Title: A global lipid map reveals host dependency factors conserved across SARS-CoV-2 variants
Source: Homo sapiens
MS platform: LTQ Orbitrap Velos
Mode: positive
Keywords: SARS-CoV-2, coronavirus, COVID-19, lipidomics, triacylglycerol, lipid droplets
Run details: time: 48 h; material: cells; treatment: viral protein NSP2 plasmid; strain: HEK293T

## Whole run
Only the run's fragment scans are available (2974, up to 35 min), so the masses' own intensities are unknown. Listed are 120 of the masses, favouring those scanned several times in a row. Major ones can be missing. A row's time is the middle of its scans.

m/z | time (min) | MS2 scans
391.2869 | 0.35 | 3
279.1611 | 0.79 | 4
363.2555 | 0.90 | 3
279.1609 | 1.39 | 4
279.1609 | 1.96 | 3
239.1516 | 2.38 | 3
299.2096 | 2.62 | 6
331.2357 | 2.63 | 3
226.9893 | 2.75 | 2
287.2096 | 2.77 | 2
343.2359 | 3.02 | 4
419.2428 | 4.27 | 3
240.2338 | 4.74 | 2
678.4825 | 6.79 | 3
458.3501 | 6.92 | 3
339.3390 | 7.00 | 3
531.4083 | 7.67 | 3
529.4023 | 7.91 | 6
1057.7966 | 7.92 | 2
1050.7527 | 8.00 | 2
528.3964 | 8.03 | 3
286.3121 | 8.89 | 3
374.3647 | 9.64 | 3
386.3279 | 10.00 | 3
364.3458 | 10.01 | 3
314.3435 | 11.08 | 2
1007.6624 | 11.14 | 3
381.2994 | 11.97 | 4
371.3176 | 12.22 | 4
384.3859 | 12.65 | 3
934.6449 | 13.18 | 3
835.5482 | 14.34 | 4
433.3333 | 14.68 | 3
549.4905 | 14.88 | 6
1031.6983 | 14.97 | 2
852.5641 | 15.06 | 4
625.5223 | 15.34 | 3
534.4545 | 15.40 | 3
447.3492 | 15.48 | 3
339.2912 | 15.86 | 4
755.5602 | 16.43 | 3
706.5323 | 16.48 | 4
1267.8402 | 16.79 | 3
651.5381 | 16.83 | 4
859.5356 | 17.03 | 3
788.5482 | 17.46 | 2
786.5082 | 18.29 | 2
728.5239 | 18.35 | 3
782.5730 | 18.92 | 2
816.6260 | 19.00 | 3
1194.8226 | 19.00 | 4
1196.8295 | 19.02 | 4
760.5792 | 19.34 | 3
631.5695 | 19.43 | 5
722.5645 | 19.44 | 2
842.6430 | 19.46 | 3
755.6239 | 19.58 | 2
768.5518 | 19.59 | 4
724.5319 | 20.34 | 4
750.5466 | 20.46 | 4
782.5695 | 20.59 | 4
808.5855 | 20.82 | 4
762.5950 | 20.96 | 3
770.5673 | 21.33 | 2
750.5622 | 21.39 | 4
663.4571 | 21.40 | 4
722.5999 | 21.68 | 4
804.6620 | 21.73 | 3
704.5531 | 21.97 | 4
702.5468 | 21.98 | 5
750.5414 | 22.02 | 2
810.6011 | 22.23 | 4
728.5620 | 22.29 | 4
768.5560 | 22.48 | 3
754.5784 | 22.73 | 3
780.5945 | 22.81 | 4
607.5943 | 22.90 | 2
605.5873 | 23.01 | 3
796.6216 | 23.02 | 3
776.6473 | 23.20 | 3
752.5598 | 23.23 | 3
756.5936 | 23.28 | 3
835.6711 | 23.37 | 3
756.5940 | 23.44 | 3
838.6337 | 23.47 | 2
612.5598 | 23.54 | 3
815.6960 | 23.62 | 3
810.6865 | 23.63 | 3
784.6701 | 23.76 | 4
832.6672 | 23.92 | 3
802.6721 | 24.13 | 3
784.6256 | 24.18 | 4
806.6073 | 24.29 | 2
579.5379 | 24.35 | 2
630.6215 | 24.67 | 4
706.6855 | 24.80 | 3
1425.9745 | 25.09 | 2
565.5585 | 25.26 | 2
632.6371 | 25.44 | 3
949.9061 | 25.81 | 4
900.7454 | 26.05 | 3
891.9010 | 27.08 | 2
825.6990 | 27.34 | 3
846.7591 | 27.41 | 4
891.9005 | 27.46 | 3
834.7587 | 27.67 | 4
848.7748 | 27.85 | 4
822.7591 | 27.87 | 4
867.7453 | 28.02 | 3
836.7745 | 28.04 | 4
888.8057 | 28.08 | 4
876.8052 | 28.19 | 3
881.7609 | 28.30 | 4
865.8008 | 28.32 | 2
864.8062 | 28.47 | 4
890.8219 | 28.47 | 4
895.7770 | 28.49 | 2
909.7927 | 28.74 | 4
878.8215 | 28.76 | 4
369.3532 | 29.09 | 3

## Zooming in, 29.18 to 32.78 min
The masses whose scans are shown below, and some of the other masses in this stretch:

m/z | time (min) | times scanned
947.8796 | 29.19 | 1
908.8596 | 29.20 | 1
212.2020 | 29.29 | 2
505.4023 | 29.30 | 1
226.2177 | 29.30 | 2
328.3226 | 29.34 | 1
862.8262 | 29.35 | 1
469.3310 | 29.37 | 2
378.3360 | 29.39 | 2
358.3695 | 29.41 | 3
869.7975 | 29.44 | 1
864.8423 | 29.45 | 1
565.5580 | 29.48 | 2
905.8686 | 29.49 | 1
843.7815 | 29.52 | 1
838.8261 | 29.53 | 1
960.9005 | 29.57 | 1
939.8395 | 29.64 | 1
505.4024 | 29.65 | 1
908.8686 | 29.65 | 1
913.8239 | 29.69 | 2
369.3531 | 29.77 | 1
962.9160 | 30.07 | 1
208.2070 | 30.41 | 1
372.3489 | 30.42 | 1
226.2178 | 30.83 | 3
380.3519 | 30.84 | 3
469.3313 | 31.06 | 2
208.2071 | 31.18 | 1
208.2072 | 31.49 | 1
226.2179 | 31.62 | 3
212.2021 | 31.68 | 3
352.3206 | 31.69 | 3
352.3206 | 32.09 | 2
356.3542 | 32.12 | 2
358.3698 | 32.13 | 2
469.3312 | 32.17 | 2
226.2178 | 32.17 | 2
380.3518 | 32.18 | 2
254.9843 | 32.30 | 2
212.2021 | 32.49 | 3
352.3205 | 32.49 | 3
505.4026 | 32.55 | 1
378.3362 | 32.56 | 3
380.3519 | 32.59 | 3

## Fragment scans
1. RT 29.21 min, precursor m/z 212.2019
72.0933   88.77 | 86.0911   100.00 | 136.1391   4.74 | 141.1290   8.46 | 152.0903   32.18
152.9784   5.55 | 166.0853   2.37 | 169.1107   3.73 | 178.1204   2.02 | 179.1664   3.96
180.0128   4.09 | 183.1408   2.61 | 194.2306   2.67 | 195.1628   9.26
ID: Best ion formula, uncertain: C13H26NO+. Some main peaks are unassigned, so the spectrum may be mixed.

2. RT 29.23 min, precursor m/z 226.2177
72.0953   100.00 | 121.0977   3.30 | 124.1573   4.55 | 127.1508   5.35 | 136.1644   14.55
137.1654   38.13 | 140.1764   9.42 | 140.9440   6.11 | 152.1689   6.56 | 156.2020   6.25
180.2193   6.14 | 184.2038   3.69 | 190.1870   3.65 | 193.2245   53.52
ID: Best ion formula, uncertain: C14H28NO+. This scan alone may not settle the call. Some main peaks are unassigned, so the spectrum may be mixed.

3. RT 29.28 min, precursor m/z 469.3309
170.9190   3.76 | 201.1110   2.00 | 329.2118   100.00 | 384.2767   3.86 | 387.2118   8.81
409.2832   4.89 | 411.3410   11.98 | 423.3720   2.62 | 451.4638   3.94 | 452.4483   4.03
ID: Best ion formula, uncertain: C28H46NaO4+. (p = 0.68)

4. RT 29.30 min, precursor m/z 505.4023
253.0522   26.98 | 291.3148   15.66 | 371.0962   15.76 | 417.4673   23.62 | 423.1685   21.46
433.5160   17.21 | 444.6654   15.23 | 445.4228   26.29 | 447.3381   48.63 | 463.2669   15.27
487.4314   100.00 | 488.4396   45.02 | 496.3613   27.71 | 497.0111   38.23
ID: Best ion formula, uncertain: C30H53N2O4+. This scan alone may not settle the call. Some main peaks are unassigned, so the spectrum may be mixed.

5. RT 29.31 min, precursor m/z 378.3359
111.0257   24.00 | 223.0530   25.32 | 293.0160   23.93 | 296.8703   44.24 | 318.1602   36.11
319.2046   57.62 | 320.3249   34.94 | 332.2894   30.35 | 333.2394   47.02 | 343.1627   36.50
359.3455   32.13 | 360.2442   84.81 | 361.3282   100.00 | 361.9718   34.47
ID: Composition C22H45NNaO2+; not identified further. This ion alone may not settle the call. Some main peaks are unassigned, so the spectrum may be mixed.

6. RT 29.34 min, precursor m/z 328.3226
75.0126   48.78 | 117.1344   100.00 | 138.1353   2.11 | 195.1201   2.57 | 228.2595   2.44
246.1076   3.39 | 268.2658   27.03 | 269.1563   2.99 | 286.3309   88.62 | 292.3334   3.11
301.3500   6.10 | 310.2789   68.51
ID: Best ion formula, uncertain: C20H42NO2+. Some main peaks are unassigned, so the spectrum may be mixed.

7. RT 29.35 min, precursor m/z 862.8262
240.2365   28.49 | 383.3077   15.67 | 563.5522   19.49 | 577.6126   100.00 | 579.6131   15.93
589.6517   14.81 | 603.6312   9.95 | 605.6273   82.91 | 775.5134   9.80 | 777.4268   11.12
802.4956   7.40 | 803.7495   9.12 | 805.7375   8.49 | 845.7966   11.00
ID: Best ion formula, uncertain: C55H108NO5+.

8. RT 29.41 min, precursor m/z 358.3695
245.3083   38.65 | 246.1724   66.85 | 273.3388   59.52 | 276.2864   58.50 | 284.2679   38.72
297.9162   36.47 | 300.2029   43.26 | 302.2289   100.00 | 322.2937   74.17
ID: Best ion formula, uncertain: C22H48NO2+. Some main peaks are unassigned, so the spectrum may be mixed.

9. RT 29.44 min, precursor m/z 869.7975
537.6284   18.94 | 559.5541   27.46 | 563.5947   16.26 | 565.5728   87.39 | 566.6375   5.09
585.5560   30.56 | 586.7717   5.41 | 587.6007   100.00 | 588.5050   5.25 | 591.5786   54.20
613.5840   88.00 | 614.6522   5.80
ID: Best ion formula, uncertain: C55H106NaO5+. This ion alone may not settle the call.

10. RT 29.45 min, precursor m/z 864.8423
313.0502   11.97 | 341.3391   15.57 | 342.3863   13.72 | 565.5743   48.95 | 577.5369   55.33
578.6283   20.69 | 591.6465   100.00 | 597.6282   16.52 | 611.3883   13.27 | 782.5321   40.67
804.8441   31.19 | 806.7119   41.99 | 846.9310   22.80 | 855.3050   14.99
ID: Best ion formula, uncertain: C55H110NO5+.

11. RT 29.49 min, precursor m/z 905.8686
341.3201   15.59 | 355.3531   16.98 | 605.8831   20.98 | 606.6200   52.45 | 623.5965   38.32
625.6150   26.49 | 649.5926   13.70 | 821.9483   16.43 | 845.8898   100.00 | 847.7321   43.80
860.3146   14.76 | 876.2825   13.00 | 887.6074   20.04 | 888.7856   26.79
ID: Best ion formula, uncertain: C57H113N2O5+. This ion alone may not settle the call.

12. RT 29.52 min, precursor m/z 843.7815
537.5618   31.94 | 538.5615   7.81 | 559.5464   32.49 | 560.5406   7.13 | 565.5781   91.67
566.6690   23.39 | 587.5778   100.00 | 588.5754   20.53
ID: Best ion formula, uncertain: C53H104NaO5+. This ion alone may not settle the call. (p = 0.78).
Assigned peaks:
  537.5618 = C36H73O2+

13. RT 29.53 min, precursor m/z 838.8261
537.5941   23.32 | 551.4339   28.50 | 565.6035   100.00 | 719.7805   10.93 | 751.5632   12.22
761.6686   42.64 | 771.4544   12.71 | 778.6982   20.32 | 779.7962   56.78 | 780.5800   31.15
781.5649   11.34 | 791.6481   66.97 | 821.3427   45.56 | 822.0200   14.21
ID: Best ion formula, uncertain: C53H108NO5+. This scan alone may not settle the call.

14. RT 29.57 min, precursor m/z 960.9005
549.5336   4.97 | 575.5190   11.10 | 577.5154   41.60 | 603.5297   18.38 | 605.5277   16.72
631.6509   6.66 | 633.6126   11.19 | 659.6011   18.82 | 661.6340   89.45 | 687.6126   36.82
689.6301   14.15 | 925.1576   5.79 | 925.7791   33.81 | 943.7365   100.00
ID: Composition C61H118NO6+; not identified further.

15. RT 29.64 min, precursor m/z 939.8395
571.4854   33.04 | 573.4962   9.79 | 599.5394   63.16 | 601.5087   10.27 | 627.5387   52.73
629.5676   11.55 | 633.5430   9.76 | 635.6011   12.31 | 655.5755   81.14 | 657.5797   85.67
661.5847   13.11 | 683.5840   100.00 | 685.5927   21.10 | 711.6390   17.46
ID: Best ion formula, uncertain: C59H112NaO6+. This scan alone may not settle the call.

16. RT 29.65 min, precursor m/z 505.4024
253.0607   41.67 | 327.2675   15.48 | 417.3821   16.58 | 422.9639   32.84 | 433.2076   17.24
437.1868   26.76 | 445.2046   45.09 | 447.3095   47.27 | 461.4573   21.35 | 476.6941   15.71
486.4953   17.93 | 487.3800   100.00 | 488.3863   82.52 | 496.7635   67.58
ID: Best ion formula, uncertain: C30H53N2O4+. This scan alone may not settle the call. Some main peaks are unassigned, so the spectrum may be mixed.

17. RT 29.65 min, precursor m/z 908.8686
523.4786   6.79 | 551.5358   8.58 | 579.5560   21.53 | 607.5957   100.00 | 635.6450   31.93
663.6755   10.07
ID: Composition C57H114NO6+; not identified further.

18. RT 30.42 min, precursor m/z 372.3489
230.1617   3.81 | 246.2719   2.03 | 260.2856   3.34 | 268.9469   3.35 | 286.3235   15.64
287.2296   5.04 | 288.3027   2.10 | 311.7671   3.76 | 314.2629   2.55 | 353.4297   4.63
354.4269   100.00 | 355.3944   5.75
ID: Best ion formula, uncertain: C22H46NO3+. This ion alone may not settle the call. Some main peaks are unassigned, so the spectrum may be mixed.

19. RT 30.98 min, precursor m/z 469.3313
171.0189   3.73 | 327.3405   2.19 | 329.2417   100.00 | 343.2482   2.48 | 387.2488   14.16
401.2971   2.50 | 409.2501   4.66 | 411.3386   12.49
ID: Best ion formula, uncertain: C28H46NaO4+. This scan alone may not settle the call. Some main peaks are unassigned, so the spectrum may be mixed.

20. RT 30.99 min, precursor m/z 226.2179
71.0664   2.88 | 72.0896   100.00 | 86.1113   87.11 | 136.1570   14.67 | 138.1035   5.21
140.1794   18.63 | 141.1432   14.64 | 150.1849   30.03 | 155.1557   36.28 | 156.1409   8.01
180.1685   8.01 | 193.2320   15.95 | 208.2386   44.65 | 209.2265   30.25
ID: Best ion formula, uncertain: C14H28NO+. This scan alone may not settle the call. Some main peaks are unassigned, so the spectrum may be mixed.

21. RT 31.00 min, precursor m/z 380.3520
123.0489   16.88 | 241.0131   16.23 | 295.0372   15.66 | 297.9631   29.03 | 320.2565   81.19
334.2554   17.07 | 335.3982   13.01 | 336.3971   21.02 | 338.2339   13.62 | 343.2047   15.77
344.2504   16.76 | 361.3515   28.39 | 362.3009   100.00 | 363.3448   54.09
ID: Best ion formula, uncertain: C22H47NNaO2+. This ion alone may not settle the call.

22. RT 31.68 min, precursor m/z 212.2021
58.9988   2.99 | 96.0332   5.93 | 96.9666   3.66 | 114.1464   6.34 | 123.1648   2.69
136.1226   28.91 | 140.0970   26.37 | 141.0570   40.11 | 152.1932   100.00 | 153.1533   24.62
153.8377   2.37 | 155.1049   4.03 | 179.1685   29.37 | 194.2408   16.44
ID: Best ion formula, uncertain: C13H26NO+. Some main peaks are unassigned, so the spectrum may be mixed.

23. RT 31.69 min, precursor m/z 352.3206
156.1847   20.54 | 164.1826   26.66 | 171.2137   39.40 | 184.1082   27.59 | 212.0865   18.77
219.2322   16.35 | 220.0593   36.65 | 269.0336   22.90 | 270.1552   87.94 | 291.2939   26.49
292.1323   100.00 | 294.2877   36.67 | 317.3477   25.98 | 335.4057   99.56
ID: Best ion formula, uncertain: C20H43NNaO2+. This ion alone may not settle the call. Some main peaks are unassigned, so the spectrum may be mixed.

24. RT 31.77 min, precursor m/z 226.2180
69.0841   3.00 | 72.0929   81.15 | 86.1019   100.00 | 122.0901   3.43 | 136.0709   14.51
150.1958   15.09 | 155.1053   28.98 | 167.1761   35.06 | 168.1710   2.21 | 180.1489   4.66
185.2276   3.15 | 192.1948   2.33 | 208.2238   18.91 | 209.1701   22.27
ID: Best ion formula, uncertain: C14H28NO+. This scan alone may not settle the call. Some main peaks are unassigned, so the spectrum may be mixed.

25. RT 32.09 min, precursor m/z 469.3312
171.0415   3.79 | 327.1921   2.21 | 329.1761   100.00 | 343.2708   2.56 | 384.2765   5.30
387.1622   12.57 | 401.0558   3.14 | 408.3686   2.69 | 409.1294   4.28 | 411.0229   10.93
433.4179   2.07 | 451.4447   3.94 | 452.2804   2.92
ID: Best ion formula, uncertain: C28H46NaO4+. This scan alone may not settle the call. Some main peaks are unassigned, so the spectrum may be mixed.

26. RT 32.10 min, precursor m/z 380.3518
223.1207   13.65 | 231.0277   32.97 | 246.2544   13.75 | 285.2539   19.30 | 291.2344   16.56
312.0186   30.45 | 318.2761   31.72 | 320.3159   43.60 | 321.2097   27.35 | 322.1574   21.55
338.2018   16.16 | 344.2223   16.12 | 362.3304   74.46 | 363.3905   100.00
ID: Best ion formula, uncertain: C22H47NNaO2+. This ion alone may not settle the call. Some main peaks are unassigned, so the spectrum may be mixed.

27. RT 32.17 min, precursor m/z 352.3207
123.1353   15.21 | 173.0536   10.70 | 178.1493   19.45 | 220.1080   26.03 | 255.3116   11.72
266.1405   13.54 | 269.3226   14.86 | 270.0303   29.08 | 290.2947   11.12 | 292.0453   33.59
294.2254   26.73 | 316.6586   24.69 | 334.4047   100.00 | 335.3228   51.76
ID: Best ion formula, uncertain: C20H43NNaO2+. This ion alone may not settle the call. Some main peaks are unassigned, so the spectrum may be mixed.

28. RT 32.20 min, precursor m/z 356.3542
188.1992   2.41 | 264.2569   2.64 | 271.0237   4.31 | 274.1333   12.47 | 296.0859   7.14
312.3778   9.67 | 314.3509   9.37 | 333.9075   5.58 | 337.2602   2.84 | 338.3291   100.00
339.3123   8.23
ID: Composition C22H46NO2+; not identified further. Some main peaks are unassigned, so the spectrum may be mixed.

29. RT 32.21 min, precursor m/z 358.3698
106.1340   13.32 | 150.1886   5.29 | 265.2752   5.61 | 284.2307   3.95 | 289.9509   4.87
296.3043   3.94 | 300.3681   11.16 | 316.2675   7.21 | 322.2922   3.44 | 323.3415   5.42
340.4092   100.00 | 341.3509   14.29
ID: Best ion formula, uncertain: C22H48NO2+.

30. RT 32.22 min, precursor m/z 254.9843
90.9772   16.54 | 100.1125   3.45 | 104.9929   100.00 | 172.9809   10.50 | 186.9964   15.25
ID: Probably not a sample metabolite as such: salt cluster ion, C5H7O6Na4+. (p = 0.97)

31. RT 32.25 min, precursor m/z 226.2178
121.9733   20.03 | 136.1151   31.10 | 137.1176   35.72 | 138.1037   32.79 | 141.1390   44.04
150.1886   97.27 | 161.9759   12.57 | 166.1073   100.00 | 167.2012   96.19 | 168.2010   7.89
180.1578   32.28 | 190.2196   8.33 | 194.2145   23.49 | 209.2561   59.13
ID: Best ion formula, uncertain: C14H28NO+. This scan alone may not settle the call. Some main peaks are unassigned, so the spectrum may be mixed.

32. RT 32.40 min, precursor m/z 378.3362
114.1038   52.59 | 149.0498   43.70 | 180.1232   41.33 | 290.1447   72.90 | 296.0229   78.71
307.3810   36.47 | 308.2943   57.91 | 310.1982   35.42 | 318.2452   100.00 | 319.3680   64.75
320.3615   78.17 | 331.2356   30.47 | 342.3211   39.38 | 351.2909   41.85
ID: Best ion formula, uncertain: C22H45NNaO2+. This ion alone may not settle the call. Some main peaks are unassigned, so the spectrum may be mixed.

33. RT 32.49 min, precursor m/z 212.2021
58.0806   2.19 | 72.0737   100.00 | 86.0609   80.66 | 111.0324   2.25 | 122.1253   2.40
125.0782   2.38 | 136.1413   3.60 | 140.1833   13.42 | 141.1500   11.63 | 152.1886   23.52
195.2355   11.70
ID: Best ion formula, uncertain: C13H26NO+. Some main peaks are unassigned, so the spectrum may be mixed.

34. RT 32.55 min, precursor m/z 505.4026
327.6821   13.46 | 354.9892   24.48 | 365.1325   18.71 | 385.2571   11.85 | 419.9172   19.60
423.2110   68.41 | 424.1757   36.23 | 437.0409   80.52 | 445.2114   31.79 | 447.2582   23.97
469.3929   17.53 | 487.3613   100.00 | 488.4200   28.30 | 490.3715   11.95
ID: Best ion formula, uncertain: C30H53N2O4+. This scan alone may not settle the call. Some main peaks are unassigned, so the spectrum may be mixed.

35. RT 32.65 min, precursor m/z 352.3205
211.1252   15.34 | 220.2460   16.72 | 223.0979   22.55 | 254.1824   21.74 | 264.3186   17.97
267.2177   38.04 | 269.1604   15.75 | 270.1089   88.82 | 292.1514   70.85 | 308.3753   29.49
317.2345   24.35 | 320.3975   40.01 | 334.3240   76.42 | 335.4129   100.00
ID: Composition C20H43NNaO2+; not identified further. This ion alone may not settle the call. Some main peaks are unassigned, so the spectrum may be mixed.

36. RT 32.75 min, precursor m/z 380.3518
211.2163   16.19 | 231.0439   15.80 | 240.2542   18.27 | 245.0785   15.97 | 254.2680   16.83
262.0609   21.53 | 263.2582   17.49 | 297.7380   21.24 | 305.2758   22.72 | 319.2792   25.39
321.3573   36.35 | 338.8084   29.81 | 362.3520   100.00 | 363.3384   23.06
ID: Best ion formula, uncertain: C22H47NNaO2+. This ion alone may not settle the call. Some main peaks are unassigned, so the spectrum may be mixed.

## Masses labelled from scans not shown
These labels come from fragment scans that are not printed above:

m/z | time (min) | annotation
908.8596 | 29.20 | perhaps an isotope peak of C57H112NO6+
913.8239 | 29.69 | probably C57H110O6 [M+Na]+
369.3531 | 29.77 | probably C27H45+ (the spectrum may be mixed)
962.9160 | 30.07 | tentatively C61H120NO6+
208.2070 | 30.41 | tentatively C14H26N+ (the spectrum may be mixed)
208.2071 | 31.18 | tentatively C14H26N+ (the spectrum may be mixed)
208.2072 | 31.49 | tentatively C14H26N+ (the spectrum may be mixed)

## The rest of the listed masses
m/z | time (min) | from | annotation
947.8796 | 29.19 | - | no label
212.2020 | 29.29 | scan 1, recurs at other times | tentatively C13H26NO+ (the spectrum may be mixed) (perhaps background, or a peak's tail)
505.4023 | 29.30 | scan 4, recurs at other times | tentatively C30H53N2O4+ (the spectrum may be mixed) (perhaps background, or a peak's tail)
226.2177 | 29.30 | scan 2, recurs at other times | tentatively C14H28NO+ (the spectrum may be mixed) (perhaps background, or a peak's tail)
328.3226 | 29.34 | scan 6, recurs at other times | tentatively C20H42NO2+ (the spectrum may be mixed) (perhaps background, or a peak's tail)
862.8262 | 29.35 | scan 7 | tentatively C55H108NO5+
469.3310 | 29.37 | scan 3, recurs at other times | tentatively C28H46NaO4+ (perhaps background, or a peak's tail)
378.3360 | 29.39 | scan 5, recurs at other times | probably C22H45NNaO2+ (the spectrum may be mixed) (perhaps background, or a peak's tail)
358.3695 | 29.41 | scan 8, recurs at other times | tentatively C22H48NO2+ (the spectrum may be mixed) (perhaps background, or a peak's tail)
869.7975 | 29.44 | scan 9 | tentatively C55H106NaO5+
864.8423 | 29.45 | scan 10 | tentatively C55H110NO5+
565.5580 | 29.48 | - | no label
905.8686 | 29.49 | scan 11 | tentatively C57H113N2O5+
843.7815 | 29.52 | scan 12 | tentatively C53H104NaO5+
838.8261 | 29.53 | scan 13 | tentatively C53H108NO5+
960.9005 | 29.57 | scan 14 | probably C61H118NO6+
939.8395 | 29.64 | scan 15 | tentatively C59H112NaO6+
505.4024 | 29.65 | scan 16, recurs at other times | tentatively C30H53N2O4+ (the spectrum may be mixed) (perhaps background, or a peak's tail)
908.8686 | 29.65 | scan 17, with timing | probably [M+NH4]+ of the molecule that gives 913.8239 (C57H110O6)
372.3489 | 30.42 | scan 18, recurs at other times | tentatively C22H46NO3+ (the spectrum may be mixed) (perhaps background, or a peak's tail)
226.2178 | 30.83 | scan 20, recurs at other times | tentatively C14H28NO+ (the spectrum may be mixed) (perhaps background, or a peak's tail)
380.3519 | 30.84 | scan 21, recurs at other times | tentatively C22H47NNaO2+ (perhaps background, or a peak's tail)
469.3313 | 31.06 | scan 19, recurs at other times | tentatively C28H46NaO4+ (the spectrum may be mixed) (perhaps background, or a peak's tail)
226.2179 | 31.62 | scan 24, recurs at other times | tentatively C14H28NO+ (the spectrum may be mixed) (perhaps background, or a peak's tail)
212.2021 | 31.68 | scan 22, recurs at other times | tentatively C13H26NO+ (the spectrum may be mixed) (perhaps background, or a peak's tail)
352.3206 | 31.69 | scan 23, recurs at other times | tentatively C20H43NNaO2+ (the spectrum may be mixed) (perhaps background, or a peak's tail)
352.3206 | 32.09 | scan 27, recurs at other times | tentatively C20H43NNaO2+ (the spectrum may be mixed) (perhaps background, or a peak's tail)
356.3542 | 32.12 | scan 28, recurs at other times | probably C22H46NO2+ (the spectrum may be mixed) (perhaps background, or a peak's tail)
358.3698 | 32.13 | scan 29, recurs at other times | tentatively C22H48NO2+ (perhaps background, or a peak's tail)
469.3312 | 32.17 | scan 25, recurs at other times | tentatively C28H46NaO4+ (the spectrum may be mixed) (perhaps background, or a peak's tail)
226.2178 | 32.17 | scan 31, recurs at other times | tentatively C14H28NO+ (the spectrum may be mixed) (perhaps background, or a peak's tail)
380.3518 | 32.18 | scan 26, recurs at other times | tentatively C22H47NNaO2+ (the spectrum may be mixed) (perhaps background, or a peak's tail)
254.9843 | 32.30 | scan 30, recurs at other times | probably a salt cluster ion (perhaps background, or a peak's tail)
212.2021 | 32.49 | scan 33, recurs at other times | tentatively C13H26NO+ (the spectrum may be mixed) (perhaps background, or a peak's tail)
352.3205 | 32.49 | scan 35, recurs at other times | probably C20H43NNaO2+ (the spectrum may be mixed) (perhaps background, or a peak's tail)
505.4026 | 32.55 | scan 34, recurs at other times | tentatively C30H53N2O4+ (the spectrum may be mixed) (perhaps background, or a peak's tail)
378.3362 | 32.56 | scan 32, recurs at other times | tentatively C22H45NNaO2+ (the spectrum may be mixed) (perhaps background, or a peak's tail)
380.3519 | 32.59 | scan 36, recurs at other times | tentatively C22H47NNaO2+ (the spectrum may be mixed) (perhaps background, or a peak's tail)

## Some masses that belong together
- At 29.69 min, 2 masses probably come from one molecule, C57H110O6: 913.8239 [M+Na]+ and 908.8686 [M+NH4]+.